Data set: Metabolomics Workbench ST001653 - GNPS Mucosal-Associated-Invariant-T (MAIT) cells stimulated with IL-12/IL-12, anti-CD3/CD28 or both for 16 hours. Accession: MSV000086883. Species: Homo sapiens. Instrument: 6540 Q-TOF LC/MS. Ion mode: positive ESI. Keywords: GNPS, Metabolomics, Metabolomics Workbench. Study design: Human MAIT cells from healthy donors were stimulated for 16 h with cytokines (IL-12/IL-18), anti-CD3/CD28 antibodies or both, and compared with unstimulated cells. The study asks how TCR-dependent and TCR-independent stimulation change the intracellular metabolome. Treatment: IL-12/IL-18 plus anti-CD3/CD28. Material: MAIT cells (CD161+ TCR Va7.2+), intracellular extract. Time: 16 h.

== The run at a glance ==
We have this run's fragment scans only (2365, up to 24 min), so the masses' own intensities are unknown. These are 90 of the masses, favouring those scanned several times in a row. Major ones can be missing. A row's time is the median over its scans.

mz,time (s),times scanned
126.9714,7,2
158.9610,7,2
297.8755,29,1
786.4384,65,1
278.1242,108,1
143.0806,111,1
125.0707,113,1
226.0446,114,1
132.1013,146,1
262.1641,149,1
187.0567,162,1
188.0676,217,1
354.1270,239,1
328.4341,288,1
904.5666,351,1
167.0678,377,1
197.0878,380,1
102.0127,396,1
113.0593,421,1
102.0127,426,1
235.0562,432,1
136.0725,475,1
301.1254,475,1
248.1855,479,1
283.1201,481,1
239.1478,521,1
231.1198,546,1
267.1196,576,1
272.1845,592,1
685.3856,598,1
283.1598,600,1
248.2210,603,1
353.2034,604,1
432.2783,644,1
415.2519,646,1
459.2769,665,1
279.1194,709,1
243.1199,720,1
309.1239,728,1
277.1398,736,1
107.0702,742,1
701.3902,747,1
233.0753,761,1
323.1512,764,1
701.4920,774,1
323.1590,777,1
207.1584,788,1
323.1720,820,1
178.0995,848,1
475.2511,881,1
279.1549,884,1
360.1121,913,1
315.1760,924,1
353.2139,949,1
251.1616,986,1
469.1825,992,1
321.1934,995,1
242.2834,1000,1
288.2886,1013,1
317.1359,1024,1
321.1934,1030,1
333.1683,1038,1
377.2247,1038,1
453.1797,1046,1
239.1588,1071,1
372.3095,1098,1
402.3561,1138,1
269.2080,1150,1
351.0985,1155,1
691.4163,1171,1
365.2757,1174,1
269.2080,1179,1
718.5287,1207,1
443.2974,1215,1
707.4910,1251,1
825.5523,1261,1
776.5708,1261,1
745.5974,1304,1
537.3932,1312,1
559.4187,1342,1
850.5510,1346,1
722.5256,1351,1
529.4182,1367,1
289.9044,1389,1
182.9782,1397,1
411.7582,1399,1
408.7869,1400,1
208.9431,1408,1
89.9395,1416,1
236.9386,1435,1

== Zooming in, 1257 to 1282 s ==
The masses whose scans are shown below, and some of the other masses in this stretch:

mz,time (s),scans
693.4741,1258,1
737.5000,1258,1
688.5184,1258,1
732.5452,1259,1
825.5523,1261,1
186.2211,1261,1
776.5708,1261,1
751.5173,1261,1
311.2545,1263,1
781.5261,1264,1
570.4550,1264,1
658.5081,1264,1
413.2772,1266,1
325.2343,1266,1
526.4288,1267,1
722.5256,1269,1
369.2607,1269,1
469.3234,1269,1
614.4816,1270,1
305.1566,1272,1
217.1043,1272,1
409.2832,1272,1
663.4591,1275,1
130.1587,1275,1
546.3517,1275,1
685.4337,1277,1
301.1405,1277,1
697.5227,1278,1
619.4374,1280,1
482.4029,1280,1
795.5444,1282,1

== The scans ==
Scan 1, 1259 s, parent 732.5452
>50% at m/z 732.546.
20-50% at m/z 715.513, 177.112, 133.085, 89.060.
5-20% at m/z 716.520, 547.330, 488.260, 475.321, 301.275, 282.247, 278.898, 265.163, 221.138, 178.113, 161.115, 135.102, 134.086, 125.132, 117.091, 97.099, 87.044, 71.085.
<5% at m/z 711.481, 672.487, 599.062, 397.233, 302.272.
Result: Tentatively CCCCCCCCCCCCOCCOCCOCCOCCOCCOCCOCCOCCOCCOCCOCCOCCO or a related isomer (C36H74O13, [M+NH4]+).
Chance of each structure for C36H74O13 [M+NH4]+:
- CCCCCCCCCCCCOCCOCCOCCOCCOCCOCCOCCOCCOCCOCCOCCOCCO, p=0.38
- CCCCCCCOCCOCCOCCOCCOCCOCCOCCOCCOCCOCCOCCOCCOCCCCC, p=0.04
- not listed, p=0.58
Assigned peaks:
- 71.085: C5H11+
- 87.044: C4H7O2+
- 89.060: C4H9O2+
- 117.091: C6H13O2+
- 125.132: C9H17+
- 133.085: C6H13O3+
- 135.102: C6H15O3+
- 177.112: C8H17O4+
- 221.138: C10H21O5+
- 265.163: C12H25O6+
- 301.275: C18H37O3+
- 547.330: C24H51O13+
- 672.487: C33H70NO12+
- 732.546: C36H78NO13+ (precursor)

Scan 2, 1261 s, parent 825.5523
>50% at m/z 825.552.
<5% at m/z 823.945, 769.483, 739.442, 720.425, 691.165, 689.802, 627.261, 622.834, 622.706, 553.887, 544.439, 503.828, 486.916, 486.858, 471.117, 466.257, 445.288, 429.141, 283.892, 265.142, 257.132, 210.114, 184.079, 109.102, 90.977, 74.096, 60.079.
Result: Best ion formula, uncertain: C40H82NaO15+. This ion alone may not settle the call.

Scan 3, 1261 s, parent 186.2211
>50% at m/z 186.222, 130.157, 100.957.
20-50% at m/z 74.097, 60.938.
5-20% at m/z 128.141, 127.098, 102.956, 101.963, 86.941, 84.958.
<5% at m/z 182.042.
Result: Ion formula C12H28N+; adduct and structure open. A better scan would help confirm this. Much of the strong signal is not assigned to this ion.

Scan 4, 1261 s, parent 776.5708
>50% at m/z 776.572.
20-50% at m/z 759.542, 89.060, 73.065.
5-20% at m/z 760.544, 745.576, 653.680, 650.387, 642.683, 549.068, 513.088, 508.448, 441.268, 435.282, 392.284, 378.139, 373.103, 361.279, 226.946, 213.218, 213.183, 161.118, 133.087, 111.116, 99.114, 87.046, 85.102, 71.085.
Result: Best ion formula, uncertain: C38H82NO14+. A better scan would help confirm this.

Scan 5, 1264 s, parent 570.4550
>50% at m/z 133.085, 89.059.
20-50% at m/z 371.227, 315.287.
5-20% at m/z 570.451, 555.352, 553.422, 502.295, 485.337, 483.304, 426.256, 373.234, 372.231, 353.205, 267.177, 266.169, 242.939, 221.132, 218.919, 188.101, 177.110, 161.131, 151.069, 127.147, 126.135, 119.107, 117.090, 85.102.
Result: Ion formula C29H64NO9+; adduct and structure open. A better scan would help confirm this.
Chance of each structure for C29H60O9 [M+NH4]+:
- CCCCCCCCCCCCCOCCOCCOCCOCCOCCOCCOCCOCCO, p=0.24
- CCCCCCCCOCCOCCOCCOCCOCCOCCOCCOCCOCCCCC, p=0.03
- CC(C)CCCCCCCCCCOCCOCCOCCOCCOCCOCCOCCOCCO, p=0.03
- not listed, p=0.70
Assigned peaks:
- 89.059: C4H9O2+
- 117.090: C6H13O2+
- 119.107: C6H15O2+
- 127.147: C9H19+
- 133.085: C6H13O3+
- 221.132: C17H17+
- 371.227: C16H35O9+
- 570.451: C29H64NO9+ (precursor)

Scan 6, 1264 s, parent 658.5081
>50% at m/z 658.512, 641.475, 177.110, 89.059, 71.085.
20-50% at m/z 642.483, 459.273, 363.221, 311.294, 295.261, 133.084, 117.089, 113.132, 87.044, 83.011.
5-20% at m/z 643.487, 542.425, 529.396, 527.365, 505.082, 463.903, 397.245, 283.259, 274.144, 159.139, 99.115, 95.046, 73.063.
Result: Ion C33H72NO11+, likely [M+NH4]+ of C33H68O11; structure open.

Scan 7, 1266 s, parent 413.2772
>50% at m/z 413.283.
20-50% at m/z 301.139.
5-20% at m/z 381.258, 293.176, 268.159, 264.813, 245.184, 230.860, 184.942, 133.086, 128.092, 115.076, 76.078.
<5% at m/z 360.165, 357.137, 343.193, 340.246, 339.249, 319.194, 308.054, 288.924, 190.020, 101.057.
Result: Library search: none. No formula scored well.

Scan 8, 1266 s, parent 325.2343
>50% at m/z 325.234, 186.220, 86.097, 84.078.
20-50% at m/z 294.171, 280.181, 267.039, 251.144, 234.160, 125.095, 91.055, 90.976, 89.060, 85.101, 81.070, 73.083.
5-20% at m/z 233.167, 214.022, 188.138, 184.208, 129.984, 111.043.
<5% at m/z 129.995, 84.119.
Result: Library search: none. No formula scored well.

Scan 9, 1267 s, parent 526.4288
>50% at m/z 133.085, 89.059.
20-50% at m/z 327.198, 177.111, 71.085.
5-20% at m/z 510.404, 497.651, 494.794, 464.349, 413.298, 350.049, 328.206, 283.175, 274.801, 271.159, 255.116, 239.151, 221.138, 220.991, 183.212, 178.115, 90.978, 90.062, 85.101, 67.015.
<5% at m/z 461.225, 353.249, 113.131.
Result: Best ion formula, uncertain: C27H60NO8+. A better scan would help confirm this.
Assigned peaks:
- 71.085: C5H11+
- 85.101: C6H13+
- 283.175: C12H27O7+

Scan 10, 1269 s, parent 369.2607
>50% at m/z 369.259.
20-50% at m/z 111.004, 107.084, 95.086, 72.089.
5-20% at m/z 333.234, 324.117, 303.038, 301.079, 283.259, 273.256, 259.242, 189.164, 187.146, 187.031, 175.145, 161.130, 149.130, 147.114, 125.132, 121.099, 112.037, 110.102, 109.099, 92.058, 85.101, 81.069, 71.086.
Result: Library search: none. No formula scored well. Mass differences fit C3H2O3 to 283.259.

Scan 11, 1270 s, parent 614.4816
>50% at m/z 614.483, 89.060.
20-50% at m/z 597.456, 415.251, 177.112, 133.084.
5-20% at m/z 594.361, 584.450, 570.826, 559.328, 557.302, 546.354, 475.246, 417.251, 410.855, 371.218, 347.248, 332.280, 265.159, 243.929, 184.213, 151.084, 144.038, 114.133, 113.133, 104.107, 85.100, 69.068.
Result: Best ion formula, uncertain: C31H68NO10+.
Chance of each structure for C31H64O10 [M+NH4]+:
- CCCCCCCCCCCCCOCCOCCOCCOCCOCCOCCOCCOCCOCCO, p=0.13
- not listed, p=0.87
Assigned peaks:
- 89.060: C4H9O2+
- 113.133: C8H17+
- 177.112: C8H17O4+
- 265.159: C19H21O+
- 332.280: C18H38NO4+
- 415.251: C18H39O10+
- 597.456: C31H65O10+
- 614.483: C31H68NO10+ (precursor)

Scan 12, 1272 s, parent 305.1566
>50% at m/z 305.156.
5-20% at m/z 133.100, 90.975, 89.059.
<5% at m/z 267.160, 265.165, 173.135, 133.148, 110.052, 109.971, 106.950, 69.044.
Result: [M+Na]+ of C12H26O7; best candidate, uncertain: Hexaethylene glycol, OCCOCCOCCOCCOCCOCCO.

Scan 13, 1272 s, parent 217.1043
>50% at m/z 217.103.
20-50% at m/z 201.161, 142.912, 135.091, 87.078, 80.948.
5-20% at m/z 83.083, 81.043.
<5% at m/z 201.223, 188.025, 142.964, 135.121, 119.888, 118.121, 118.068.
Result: Reads as inorganic or metal-containing ion. A better scan would help confirm this.

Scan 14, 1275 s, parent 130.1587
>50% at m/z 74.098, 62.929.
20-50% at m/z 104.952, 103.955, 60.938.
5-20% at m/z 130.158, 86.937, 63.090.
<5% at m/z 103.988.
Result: Best ion formula, uncertain: C8H20N+. A better scan would help confirm this. Much of the strong signal is not assigned to this ion.

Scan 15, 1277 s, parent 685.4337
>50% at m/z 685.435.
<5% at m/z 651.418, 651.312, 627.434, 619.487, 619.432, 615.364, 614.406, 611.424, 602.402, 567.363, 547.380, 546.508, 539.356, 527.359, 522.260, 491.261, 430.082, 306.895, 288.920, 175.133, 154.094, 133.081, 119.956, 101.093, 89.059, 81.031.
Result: Ion formula C42H63NaO4P+; adduct and structure open. This ion alone may not settle the call.

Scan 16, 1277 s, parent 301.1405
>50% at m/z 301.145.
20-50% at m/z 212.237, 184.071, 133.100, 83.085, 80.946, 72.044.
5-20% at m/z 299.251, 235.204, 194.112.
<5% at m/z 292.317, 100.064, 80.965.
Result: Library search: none. No formula scored well.

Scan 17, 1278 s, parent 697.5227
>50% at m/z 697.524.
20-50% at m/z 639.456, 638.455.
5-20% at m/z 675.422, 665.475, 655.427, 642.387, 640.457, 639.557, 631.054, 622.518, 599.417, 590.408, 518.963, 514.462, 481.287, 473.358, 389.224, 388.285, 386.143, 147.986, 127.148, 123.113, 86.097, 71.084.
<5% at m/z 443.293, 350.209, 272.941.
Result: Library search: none. No formula scored well.

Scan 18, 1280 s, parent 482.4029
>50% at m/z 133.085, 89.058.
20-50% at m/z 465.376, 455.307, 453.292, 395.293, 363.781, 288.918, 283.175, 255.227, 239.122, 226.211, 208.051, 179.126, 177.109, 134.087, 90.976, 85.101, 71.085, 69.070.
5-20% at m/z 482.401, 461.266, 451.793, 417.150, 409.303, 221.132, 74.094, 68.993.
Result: Best ion formula, uncertain: C25H56NO7+. The call may need more than this one scan. Much of the strong signal is not assigned to this ion.

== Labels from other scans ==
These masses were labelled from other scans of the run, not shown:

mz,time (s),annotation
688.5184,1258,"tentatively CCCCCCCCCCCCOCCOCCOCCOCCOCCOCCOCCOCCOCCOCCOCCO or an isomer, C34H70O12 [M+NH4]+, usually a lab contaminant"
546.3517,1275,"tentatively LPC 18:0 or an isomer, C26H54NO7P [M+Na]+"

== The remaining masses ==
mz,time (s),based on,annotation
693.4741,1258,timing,"probably [M+Na]+ of the molecule that gives 688.5184 (C34H70O12), usually a lab contaminant"
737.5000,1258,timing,"probably [M+Na]+ of the molecule that gives 732.5452 (C36H74O13), usually a lab contaminant"
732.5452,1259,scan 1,"tentatively CCCCCCCCCCCCOCCOCCOCCOCCOCCOCCOCCOCCOCCOCCOCCOCCO or an isomer, C36H74O13 [M+NH4]+, usually a lab contaminant"
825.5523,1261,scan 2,"tentatively C40H82NaO15+, in a PEG-type series, so probably a contaminant"
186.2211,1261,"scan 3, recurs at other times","probably C12H28N+ (the spectrum may be mixed) (perhaps background, or a peak's tail)"
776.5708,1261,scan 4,"tentatively C38H82NO14+, in a PEG-type series, so probably a contaminant"
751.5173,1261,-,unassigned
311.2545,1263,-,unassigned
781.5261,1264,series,"probably a PEG-type polymer or detergent, one of a series with steps of C2H4O"
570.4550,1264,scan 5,"probably C29H64NO9+, in a PEG-type series, so probably a contaminant"
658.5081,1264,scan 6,"probably C33H68O11 [M+NH4]+, in a PEG-type series, so probably a contaminant"
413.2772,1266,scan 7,unassigned
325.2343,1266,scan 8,unassigned
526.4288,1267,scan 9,"tentatively C27H60NO8+, in a PEG-type series, so probably a contaminant"
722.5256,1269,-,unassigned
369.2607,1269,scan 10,unassigned
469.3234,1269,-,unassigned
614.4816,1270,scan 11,"tentatively C31H68NO10+, in a PEG-type series, so probably a contaminant"
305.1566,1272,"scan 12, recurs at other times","tentatively Hexaethylene glycol, C12H26O7 [M+Na]+, usually a lab contaminant (perhaps background, or a peak's tail)"
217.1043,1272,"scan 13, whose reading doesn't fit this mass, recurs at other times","unassigned (perhaps background, or a peak's tail)"
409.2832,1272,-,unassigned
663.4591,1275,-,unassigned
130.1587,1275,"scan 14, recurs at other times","tentatively C8H20N+ (the spectrum may be mixed) (perhaps background, or a peak's tail)"
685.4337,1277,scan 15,probably C42H63NaO4P+
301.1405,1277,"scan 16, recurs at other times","unassigned (perhaps background, or a peak's tail)"
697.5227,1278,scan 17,unassigned
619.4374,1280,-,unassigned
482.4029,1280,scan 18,"tentatively C25H56NO7+ (the spectrum may be mixed), in a PEG-type series, so probably a contaminant"
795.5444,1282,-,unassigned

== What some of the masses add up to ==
- At 1258 s, 2 masses probably come from one molecule, tentatively CCCCCCCCCCCCOCCOCCOCCOCCOCCOCCOCCOCCOCCOCCOCCO or an isomer (C34H70O12), usually a lab contaminant: 688.5184 [M+NH4]+ and 693.4741 [M+Na]+.
- At 1259 s, 2 masses probably come from one molecule, tentatively CCCCCCCCCCCCOCCOCCOCCOCCOCCOCCOCCOCCOCCOCCOCCOCCO or an isomer (C36H74O13), usually a lab contaminant: 732.5452 [M+NH4]+ and 737.5000 [M+Na]+.